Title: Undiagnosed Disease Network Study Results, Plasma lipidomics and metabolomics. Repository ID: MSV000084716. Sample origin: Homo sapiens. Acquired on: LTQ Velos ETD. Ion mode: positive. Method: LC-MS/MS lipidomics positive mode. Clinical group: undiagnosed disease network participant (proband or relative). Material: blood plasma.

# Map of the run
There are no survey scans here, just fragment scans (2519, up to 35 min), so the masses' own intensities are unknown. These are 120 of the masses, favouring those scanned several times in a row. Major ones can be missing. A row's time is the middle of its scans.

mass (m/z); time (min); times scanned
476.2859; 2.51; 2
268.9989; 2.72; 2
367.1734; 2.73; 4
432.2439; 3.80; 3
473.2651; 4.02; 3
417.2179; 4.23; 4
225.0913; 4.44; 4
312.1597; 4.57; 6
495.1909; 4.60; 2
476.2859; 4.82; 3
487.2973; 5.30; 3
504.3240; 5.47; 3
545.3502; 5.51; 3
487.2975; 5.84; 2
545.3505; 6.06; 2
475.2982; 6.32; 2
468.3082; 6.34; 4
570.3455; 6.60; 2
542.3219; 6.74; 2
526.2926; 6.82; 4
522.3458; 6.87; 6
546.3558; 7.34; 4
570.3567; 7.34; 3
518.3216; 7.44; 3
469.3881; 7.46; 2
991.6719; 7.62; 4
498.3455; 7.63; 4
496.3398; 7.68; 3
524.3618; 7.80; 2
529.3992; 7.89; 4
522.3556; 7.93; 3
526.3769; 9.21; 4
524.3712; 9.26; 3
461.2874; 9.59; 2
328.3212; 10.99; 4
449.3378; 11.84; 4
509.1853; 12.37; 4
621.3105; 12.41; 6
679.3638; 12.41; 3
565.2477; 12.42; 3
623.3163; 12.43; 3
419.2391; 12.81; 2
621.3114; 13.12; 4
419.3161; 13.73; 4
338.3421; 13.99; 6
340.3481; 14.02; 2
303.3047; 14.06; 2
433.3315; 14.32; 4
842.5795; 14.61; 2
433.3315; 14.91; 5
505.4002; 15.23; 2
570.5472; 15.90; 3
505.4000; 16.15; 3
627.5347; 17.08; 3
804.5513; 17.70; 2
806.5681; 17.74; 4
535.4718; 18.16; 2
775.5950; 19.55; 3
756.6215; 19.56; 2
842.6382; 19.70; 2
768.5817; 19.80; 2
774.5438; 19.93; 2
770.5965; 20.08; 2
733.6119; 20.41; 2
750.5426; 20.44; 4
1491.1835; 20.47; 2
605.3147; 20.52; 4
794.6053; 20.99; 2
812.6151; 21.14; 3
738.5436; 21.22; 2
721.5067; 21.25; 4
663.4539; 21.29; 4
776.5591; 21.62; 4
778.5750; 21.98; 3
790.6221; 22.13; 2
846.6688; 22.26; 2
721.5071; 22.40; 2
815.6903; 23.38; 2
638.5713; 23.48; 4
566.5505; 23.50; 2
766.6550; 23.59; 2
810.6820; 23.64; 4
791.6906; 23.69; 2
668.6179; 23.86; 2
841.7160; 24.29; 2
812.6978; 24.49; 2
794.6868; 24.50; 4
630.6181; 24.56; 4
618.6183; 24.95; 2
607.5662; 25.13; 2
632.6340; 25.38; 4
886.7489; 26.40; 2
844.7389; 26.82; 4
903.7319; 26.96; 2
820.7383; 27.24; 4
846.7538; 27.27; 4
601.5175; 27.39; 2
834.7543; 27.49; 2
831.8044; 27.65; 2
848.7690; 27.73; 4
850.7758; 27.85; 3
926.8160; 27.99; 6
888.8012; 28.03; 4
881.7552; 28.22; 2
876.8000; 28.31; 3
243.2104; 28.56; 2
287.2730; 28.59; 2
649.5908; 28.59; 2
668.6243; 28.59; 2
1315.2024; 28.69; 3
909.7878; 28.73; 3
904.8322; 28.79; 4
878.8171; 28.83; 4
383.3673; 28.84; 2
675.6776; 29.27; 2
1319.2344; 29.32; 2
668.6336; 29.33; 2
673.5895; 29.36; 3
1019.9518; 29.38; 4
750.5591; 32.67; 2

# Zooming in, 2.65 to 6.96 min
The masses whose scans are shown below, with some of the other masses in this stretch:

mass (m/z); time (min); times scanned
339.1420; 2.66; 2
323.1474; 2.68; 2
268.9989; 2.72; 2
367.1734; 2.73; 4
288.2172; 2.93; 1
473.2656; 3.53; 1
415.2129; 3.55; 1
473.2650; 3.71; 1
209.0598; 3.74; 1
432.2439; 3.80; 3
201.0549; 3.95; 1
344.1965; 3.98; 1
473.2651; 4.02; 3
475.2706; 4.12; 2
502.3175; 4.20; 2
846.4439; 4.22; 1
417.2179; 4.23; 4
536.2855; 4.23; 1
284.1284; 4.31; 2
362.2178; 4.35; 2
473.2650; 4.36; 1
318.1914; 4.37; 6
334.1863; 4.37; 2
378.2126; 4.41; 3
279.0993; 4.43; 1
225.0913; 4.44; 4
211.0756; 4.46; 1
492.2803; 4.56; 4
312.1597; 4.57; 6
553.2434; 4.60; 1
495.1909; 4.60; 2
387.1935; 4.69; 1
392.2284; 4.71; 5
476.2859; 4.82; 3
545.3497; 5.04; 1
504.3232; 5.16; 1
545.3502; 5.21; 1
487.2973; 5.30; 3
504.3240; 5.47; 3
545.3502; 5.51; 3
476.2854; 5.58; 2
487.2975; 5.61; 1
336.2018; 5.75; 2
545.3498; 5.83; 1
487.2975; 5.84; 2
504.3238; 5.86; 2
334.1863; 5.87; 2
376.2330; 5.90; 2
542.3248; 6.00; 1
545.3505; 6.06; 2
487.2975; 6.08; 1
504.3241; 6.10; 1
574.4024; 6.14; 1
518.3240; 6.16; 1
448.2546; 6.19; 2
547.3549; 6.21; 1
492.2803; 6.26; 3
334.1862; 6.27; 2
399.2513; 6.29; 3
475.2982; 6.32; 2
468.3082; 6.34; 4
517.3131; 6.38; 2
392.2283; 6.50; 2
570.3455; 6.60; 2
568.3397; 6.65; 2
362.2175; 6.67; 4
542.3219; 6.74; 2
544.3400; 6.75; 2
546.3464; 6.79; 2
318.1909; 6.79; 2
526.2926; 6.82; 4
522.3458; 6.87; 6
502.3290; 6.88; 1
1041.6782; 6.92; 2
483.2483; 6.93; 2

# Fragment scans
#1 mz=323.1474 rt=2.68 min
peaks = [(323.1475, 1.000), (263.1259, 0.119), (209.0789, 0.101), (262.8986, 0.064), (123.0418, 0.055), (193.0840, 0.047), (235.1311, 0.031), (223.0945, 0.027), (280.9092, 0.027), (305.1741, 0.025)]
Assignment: C15H24NaO6+; most likely C15H24O6 as [M+Na]+. No structure assigned. Confidence 0.75.
Fragment ions: 323.1475 C15H24NaO6+ precursor; 263.1259 C13H20NaO4+; 235.1311 C12H20NaO3+; 223.0945 C10H16NaO4+; 209.0789 C9H14NaO4+; 193.0840 C9H14NaO3+; 123.0418 C5H8NaO2+

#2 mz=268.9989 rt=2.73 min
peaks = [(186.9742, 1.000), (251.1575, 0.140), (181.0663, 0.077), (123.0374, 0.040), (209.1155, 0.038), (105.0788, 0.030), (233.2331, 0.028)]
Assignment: Ion formula probably C10H7Cl2N4O+. This scan alone may not settle the call. Much of the strong signal is not assigned to this ion.

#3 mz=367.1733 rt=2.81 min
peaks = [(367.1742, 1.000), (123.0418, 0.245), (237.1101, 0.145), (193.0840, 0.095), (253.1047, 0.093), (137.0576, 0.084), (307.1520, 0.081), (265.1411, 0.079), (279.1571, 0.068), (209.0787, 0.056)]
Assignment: C17H28NaO7+; most likely C17H28O7 as [M+Na]+. No structure assigned. Confidence 0.84.
Fragment ions: 367.1742 C17H28NaO7+ precursor; 307.1520 C15H24NaO5+; 279.1571 C14H24NaO4+; 265.1411 C13H22NaO4+; 253.1047 C11H18NaO5+; 237.1101 C11H18NaO4+; 209.0787 C9H14NaO4+; 193.0840 C9H14NaO3+; 137.0576 C6H10NaO2+; 123.0418 C5H8NaO2+

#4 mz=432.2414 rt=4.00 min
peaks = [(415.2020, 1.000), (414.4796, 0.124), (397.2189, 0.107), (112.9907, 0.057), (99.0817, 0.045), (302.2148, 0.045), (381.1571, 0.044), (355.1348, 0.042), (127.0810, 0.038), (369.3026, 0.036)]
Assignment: Tentative formulas, best first: C21H38NO6S+ 0.16.

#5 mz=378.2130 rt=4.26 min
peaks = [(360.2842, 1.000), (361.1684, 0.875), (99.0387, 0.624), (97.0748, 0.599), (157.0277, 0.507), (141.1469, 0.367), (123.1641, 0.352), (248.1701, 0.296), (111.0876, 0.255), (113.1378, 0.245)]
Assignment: Ion formula probably C17H32NO8+. This scan alone may not settle the call.

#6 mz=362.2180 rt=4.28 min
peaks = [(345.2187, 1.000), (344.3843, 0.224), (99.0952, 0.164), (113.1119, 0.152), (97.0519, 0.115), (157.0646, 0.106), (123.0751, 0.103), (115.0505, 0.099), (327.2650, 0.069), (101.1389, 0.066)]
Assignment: Ion formula probably C17H32NO7+. This scan alone may not settle the call. Much of the strong signal is not assigned to this ion.

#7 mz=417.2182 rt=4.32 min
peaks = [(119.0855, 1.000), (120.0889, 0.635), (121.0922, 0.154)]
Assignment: Small ions: 119.0855 C9H11+. Tentative formulas, best first: C26H29N2O3+ 0.11.

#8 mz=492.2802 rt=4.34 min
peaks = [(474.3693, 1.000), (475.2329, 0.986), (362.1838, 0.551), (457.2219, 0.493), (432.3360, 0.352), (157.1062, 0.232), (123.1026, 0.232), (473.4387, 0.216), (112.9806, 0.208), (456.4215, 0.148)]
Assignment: The ion is C23H42NO10+. This scan alone may not settle the call.

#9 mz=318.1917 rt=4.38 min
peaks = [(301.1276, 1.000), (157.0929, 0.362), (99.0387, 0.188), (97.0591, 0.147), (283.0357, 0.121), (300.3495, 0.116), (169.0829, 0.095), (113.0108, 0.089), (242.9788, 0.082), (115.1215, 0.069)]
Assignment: The ion is C15H28NO6+. This scan alone may not settle the call. Much of the strong signal is not assigned to this ion.

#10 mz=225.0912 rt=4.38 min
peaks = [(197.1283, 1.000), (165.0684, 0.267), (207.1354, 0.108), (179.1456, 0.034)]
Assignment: The ion is C15H13O2+. This scan alone may not settle the call. Much of the strong signal is not assigned to this ion.

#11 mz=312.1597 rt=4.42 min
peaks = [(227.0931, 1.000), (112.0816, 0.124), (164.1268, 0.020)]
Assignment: Ion formula probably C19H22NO3+.

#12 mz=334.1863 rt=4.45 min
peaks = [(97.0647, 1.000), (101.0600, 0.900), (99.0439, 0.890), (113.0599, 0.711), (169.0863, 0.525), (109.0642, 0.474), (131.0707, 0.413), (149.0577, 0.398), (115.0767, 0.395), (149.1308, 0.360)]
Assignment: The ion is C15H28NO7+. This scan alone may not settle the call. Confidence 0.92.
Fragment ions: 169.0863 C9H13O3+; 131.0707 C6H11O3+; 113.0599 C6H9O2+; 109.0642 C7H9O+; 101.0600 C5H9O2+; 99.0439 C5H7O2+; 97.0647 C6H9O+

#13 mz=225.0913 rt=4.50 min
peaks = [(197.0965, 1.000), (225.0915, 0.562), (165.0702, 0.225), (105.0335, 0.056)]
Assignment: [M+H-H2O]+ of C15H14O3; best candidate, uncertain: methyl 2-hydroxy-2,2-diphenylacetate, COC(=O)C(O)(c1ccccc1)c1ccccc1. Confidence 0.69.
Ranked candidates for C15H14O3 [M+H-H2O]+: methyl 2-hydroxy-2,2-diphenylacetate, COC(=O)C(O)(c1ccccc1)c1ccccc1, p=0.69; none of these, p=0.31
Fragment ions: 225.0915 C15H13O2+ precursor; 197.0965 C14H13O+; 165.0702 C13H9+; 105.0335 C7H5O+

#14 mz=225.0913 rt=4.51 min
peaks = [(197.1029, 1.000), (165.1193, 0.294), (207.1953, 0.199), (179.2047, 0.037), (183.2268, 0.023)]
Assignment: The ion is C15H13O2+. This scan alone may not settle the call.

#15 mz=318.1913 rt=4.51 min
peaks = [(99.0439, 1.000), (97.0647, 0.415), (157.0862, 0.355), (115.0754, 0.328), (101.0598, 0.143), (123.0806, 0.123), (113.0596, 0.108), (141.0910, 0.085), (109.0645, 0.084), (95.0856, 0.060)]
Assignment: C15H28NO6+; most likely C15H24O6 as [M+NH4]+. No structure assigned. Confidence 0.88.
Ranked candidates for C15H24O6 [M+NH4]+: CC=COC1C(C2COC(C)(C)O2)OC2OC(C)(C)OC21, p=0.11; none of these, p=0.89
Fragment ions: 157.0862 C8H13O3+; 141.0910 C8H13O2+; 123.0806 C8H11O+; 115.0754 C6H11O2+; 113.0596 C6H9O2+; 109.0645 C7H9O+; 101.0598 C5H9O2+; 99.0439 C5H7O2+; 97.0647 C6H9O+; 95.0856 C7H11+

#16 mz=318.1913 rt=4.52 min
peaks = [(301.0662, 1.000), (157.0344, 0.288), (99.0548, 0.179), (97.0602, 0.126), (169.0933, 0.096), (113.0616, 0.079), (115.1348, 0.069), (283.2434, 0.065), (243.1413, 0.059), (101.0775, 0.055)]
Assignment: The ion is C15H28NO6+. This scan alone may not settle the call. Much of the strong signal is not assigned to this ion.

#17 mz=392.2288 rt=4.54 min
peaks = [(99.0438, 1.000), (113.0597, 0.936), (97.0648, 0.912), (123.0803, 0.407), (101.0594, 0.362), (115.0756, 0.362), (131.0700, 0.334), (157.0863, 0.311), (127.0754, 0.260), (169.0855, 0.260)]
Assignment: Ion formula probably C18H34NO8+. Confidence 0.64.
Fragment ions: 169.0855 C9H13O3+; 157.0863 C8H13O3+; 131.0700 C6H11O3+; 127.0754 C7H11O2+; 123.0803 C8H11O+; 115.0756 C6H11O2+; 113.0597 C6H9O2+; 101.0594 C5H9O2+; 99.0438 C5H7O2+; 97.0648 C6H9O+

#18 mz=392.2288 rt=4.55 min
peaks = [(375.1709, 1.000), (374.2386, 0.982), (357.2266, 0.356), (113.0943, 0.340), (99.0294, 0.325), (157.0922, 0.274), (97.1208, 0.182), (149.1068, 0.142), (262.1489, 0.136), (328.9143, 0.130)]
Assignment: Small ions: 149.1068 C9H13N2+.

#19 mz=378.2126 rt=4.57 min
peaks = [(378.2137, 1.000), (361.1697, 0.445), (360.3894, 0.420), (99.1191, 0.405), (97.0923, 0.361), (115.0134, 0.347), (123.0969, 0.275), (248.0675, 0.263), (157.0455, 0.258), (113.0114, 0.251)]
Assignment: Ion formula probably C17H32NO8+. This scan alone may not settle the call. Much of the strong signal is not assigned to this ion.

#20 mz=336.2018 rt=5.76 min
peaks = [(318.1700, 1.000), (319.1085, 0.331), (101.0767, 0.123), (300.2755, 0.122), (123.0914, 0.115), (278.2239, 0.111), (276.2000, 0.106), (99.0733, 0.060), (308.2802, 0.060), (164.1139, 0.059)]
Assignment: Ion formula probably C15H30NO7+. Another ion of the same compound would help confirm this.

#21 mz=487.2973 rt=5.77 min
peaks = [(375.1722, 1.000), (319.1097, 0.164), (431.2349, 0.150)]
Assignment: [M+H]+ of C29H43O4P; best candidate, uncertain: CC(C)(C)c1cc2c(c(C(C)(C)C)c1)OP(=O)(O)Oc1c(cc(C(C)(C)C)cc1C(C)(C)C)C2. Confidence 0.54.
Ranked candidates for C29H43O4P [M+H]+: CC(C)(C)c1cc2c(c(C(C)(C)C)c1)OP(=O)(O)Oc1c(cc(C(C)(C)C)cc1C(C)(C)C)C2, p=0.54; CC(C)(C)c1ccc2c(C(C)(C)C)c1Cc1c(C(C)(C)C)ccc(c1C(C)(C)C)OP(=O)(O)O2, p=0.04; COP1(=O)Oc2c(cc(C(C)(C)C)cc2C(C)(C)C)-c2cc(C(C)(C)C)cc(C(C)(C)C)c2O1, p=0.04; CC(C)(C)c1cc2c(c(C(C)(C)C)c1)Cc1c(cc(C(C)(C)C)cc1C(C)(C)C)OP(=O)(O)O2, p=0.04; none of these, p=0.34
Fragment ions: 431.2349 C25H36O4P+; 375.1722 C21H28O4P+; 319.1097 C17H20O4P+

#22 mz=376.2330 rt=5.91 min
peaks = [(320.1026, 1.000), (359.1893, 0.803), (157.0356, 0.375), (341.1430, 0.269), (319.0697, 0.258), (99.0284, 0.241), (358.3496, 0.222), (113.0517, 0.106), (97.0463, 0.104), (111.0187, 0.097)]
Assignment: Ion formula probably C18H34NO7+. This scan alone may not settle the call. Much of the strong signal is not assigned to this ion.

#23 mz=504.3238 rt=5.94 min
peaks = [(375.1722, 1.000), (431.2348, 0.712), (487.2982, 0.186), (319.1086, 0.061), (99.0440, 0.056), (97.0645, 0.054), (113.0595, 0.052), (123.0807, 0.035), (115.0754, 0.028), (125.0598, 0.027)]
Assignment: Comes out with scan 21, and the two masses fit one molecule, C29H43O4P, as [M+H]+ there and [M+NH4]+ here. So this ion is probably C29H47NO4P+.
Ranked candidates for C29H43O4P [M+NH4]+: CC(C)(C)c1cc2c(c(C(C)(C)C)c1)OP(=O)(O)Oc1c(cc(C(C)(C)C)cc1C(C)(C)C)C2, p=0.47; none of these, p=0.53
Fragment ions: 487.2982 C29H44O4P+; 431.2348 C25H36O4P+; 375.1722 C21H28O4P+; 319.1086 C17H20O4P+; 97.0645 C6H9O+

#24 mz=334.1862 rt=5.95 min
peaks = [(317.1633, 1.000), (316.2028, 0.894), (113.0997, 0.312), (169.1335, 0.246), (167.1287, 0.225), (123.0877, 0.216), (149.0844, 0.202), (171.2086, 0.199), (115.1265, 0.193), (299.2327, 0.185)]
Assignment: The ion is C15H28NO7+. This scan alone may not settle the call.

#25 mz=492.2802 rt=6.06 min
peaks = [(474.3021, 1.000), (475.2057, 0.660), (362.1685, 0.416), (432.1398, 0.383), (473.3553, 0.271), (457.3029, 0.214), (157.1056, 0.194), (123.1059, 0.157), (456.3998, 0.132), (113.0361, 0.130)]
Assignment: The ion is C23H42NO10+. This scan alone may not settle the call.

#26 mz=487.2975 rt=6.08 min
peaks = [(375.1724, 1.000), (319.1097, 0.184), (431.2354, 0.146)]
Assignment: [M+H]+ of C29H43O4P; best candidate, uncertain: CC(C)(C)c1cc2c(c(C(C)(C)C)c1)OP(=O)(O)Oc1c(cc(C(C)(C)C)cc1C(C)(C)C)C2. Confidence 0.53.
Ranked candidates for C29H43O4P [M+H]+: CC(C)(C)c1cc2c(c(C(C)(C)C)c1)OP(=O)(O)Oc1c(cc(C(C)(C)C)cc1C(C)(C)C)C2, p=0.53; CC(C)(C)c1ccc2c(C(C)(C)C)c1Cc1c(C(C)(C)C)ccc(c1C(C)(C)C)OP(=O)(O)O2, p=0.04; COP1(=O)Oc2c(cc(C(C)(C)C)cc2C(C)(C)C)-c2cc(C(C)(C)C)cc(C(C)(C)C)c2O1, p=0.04; CC(C)(C)c1cc2c(c(C(C)(C)C)c1)Cc1c(cc(C(C)(C)C)cc1C(C)(C)C)OP(=O)(O)O2, p=0.04; none of these, p=0.35
Fragment ions: 431.2354 C25H36O4P+; 375.1724 C21H28O4P+; 319.1097 C17H20O4P+

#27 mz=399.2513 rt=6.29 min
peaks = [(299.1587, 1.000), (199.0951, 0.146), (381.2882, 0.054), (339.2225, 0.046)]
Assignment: Ion formula probably C18H40O7P+. Much of the strong signal is not assigned to this ion.

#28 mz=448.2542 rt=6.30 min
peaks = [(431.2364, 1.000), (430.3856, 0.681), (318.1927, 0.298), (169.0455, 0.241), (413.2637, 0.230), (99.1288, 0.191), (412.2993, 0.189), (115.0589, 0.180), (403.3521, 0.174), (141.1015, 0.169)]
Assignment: Unassigned.

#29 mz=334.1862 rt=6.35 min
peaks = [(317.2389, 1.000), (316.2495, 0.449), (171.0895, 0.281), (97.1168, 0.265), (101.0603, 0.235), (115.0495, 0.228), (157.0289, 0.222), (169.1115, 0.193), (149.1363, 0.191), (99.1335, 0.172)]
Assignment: The ion is C15H28NO7+. This scan alone may not settle the call.

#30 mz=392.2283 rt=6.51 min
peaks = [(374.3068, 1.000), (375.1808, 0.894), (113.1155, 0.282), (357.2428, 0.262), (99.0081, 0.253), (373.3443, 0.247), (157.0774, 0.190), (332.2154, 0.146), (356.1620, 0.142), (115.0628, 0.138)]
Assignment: Ion formula probably C18H34NO8+. This scan alone may not settle the call.

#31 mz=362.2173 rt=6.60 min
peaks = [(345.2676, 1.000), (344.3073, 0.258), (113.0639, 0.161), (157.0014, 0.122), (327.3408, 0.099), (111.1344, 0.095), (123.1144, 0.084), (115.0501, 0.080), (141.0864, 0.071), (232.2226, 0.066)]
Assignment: The ion is C17H32NO7+. This scan alone may not settle the call.

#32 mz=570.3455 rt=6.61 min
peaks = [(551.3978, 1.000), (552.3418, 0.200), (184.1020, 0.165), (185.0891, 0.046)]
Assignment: Ion formula probably C30H51NO7P+. The selected precursor is its M+2 isotope peak.

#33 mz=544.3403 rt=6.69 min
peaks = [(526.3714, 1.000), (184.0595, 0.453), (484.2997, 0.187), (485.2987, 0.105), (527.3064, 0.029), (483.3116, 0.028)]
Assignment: Ion formula probably C28H51NO7P+. This scan alone may not settle the call. Much of the strong signal is not assigned to this ion.

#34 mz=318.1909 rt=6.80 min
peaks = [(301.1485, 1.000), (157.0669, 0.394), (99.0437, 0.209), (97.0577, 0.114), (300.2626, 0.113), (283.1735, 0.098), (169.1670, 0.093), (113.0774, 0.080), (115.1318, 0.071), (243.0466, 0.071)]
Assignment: The ion is C15H28NO6+. This scan alone may not settle the call. Much of the strong signal is not assigned to this ion.

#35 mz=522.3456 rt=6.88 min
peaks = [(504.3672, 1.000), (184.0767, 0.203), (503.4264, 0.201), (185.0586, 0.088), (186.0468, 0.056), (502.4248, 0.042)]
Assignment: Ion formula probably C26H51NO7P+. The selected precursor is its M+2 isotope peak.

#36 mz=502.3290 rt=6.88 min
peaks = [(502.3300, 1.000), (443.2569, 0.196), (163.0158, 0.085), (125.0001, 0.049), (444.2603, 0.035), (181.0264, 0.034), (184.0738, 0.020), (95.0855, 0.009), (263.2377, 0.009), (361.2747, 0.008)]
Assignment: Probably LPC O-18:4, C26H48NO6P, as [M+H]+. Confidence 0.87.
Fragment ions: 502.3300 C26H49NO6P+ precursor; 443.2569 C23H40O6P+; 263.2377 C18H31O+; 184.0738 C5H15NO4P+; 181.0264 C5H10O5P+; 163.0158 C5H8O4P+; 125.0001 C2H6O4P+; 95.0855 C7H11+

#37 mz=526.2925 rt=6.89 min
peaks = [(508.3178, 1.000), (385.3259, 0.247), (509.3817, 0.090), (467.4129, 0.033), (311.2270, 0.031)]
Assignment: Ion formula probably C30H36N7O2+. This scan alone may not settle the call. Much of the strong signal is not assigned to this ion.

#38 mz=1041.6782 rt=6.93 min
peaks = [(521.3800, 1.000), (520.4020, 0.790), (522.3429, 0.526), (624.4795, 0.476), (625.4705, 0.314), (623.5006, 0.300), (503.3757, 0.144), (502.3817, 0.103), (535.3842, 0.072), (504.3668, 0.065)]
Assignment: Ion formula probably C52H101N2O14P2+. The selected precursor is its M+2 isotope peak.

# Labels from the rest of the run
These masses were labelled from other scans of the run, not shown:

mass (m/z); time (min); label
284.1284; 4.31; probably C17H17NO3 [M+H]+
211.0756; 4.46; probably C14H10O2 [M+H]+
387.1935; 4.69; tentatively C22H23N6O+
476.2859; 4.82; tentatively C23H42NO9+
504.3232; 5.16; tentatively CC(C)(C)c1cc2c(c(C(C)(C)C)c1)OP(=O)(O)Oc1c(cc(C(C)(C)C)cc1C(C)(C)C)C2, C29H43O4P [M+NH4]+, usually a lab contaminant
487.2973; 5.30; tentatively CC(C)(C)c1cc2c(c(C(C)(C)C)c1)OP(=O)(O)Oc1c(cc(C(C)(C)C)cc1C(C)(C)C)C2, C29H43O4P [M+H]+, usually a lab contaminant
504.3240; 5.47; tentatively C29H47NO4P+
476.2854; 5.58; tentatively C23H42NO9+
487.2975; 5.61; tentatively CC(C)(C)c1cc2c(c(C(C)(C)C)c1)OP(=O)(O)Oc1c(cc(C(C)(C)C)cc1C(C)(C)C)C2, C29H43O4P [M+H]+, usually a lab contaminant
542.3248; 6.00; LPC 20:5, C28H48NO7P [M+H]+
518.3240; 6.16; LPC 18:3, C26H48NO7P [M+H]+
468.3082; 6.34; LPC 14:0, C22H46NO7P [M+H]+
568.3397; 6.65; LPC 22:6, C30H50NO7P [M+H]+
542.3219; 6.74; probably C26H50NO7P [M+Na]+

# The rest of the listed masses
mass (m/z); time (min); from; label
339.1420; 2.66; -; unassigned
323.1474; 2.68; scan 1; probably C15H24O6 [M+Na]+
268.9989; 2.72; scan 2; tentatively C10H7Cl2N4O+ (the spectrum may be mixed)
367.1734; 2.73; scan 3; probably C17H28O7 [M+Na]+
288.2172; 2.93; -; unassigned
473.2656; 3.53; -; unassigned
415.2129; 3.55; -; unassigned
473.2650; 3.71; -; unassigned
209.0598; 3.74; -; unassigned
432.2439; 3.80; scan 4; unassigned
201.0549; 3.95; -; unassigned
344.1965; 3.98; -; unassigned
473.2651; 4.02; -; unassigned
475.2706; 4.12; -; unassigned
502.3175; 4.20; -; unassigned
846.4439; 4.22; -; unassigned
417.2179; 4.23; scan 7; unassigned
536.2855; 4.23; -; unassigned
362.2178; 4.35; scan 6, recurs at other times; tentatively C17H32NO7+ (the spectrum may be mixed) (perhaps background, or a peak's tail)
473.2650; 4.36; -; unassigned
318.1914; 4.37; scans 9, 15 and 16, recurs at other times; probably C15H24O6 [M+NH4]+ (perhaps background, or a peak's tail)
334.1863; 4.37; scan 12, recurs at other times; probably C15H28NO7+ (perhaps background, or a peak's tail)
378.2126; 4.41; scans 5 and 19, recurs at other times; tentatively C17H32NO8+ (perhaps background, or a peak's tail)
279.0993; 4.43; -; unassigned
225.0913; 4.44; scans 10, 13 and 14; tentatively methyl 2-hydroxy-2,2-diphenylacetate, C15H14O3 [M+H-H2O]+
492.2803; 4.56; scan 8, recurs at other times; probably C23H42NO10+ (perhaps background, or a peak's tail)
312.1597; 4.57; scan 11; tentatively C19H22NO3+
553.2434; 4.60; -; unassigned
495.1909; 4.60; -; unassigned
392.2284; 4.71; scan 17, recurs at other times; tentatively C18H34NO8+ (perhaps background, or a peak's tail)
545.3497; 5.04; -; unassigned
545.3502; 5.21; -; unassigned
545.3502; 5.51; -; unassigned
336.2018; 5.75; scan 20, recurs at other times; tentatively C15H30NO7+ (perhaps background, or a peak's tail)
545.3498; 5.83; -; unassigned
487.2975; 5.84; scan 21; tentatively CC(C)(C)c1cc2c(c(C(C)(C)C)c1)OP(=O)(O)Oc1c(cc(C(C)(C)C)cc1C(C)(C)C)C2, C29H43O4P [M+H]+, usually a lab contaminant
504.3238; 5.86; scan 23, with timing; probably [M+NH4]+ of the molecule that gives 487.2975 (C29H43O4P), usually a lab contaminant
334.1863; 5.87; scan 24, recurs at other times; probably C15H28NO7+ (perhaps background, or a peak's tail)
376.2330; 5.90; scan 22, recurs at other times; tentatively C18H34NO7+ (the spectrum may be mixed) (perhaps background, or a peak's tail)
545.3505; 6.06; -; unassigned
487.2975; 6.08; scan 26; tentatively CC(C)(C)c1cc2c(c(C(C)(C)C)c1)OP(=O)(O)Oc1c(cc(C(C)(C)C)cc1C(C)(C)C)C2, C29H43O4P [M+H]+, usually a lab contaminant
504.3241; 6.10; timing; probably [M+NH4]+ of the molecule that gives 487.2975 (C29H43O4P), usually a lab contaminant
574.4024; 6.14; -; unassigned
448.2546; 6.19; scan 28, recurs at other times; unassigned (perhaps background, or a peak's tail)
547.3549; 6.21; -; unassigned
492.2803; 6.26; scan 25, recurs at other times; probably C23H42NO10+ (perhaps background, or a peak's tail)
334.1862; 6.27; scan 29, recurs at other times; probably C15H28NO7+ (perhaps background, or a peak's tail)
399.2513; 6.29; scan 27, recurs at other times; tentatively C18H40O7P+ (the spectrum may be mixed) (perhaps background, or a peak's tail)
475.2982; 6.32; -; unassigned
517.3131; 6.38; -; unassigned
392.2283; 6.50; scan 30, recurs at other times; tentatively C18H34NO8+ (perhaps background, or a peak's tail)
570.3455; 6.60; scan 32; perhaps an isotope peak of C30H51NO7P+
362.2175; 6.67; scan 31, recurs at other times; probably C17H32NO7+ (perhaps background, or a peak's tail)
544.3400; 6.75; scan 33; tentatively C28H51NO7P+ (the spectrum may be mixed)
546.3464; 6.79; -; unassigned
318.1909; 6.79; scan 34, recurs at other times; probably C15H28NO6+ (the spectrum may be mixed) (perhaps background, or a peak's tail)
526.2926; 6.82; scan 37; tentatively C30H36N7O2+ (the spectrum may be mixed)
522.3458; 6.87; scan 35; perhaps an isotope peak of C26H51NO7P+
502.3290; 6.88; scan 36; likely LPC O-18:4, C26H48NO6P [M+H]+
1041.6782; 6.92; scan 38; perhaps an isotope peak of C52H101N2O14P2+
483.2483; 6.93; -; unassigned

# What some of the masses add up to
- At 5.84 min, 2 masses probably come from one molecule, tentatively CC(C)(C)c1cc2c(c(C(C)(C)C)c1)OP(=O)(O)Oc1c(cc(C(C)(C)C)cc1C(C)(C)C)C2 (C29H43O4P), usually a lab contaminant: 487.2975 [M+H]+ and 504.3238 [M+NH4]+.
- At 6.08 min, 2 masses probably come from one molecule, tentatively CC(C)(C)c1cc2c(c(C(C)(C)C)c1)OP(=O)(O)Oc1c(cc(C(C)(C)C)cc1C(C)(C)C)C2 (C29H43O4P), usually a lab contaminant: 487.2975 [M+H]+ and 504.3241 [M+NH4]+.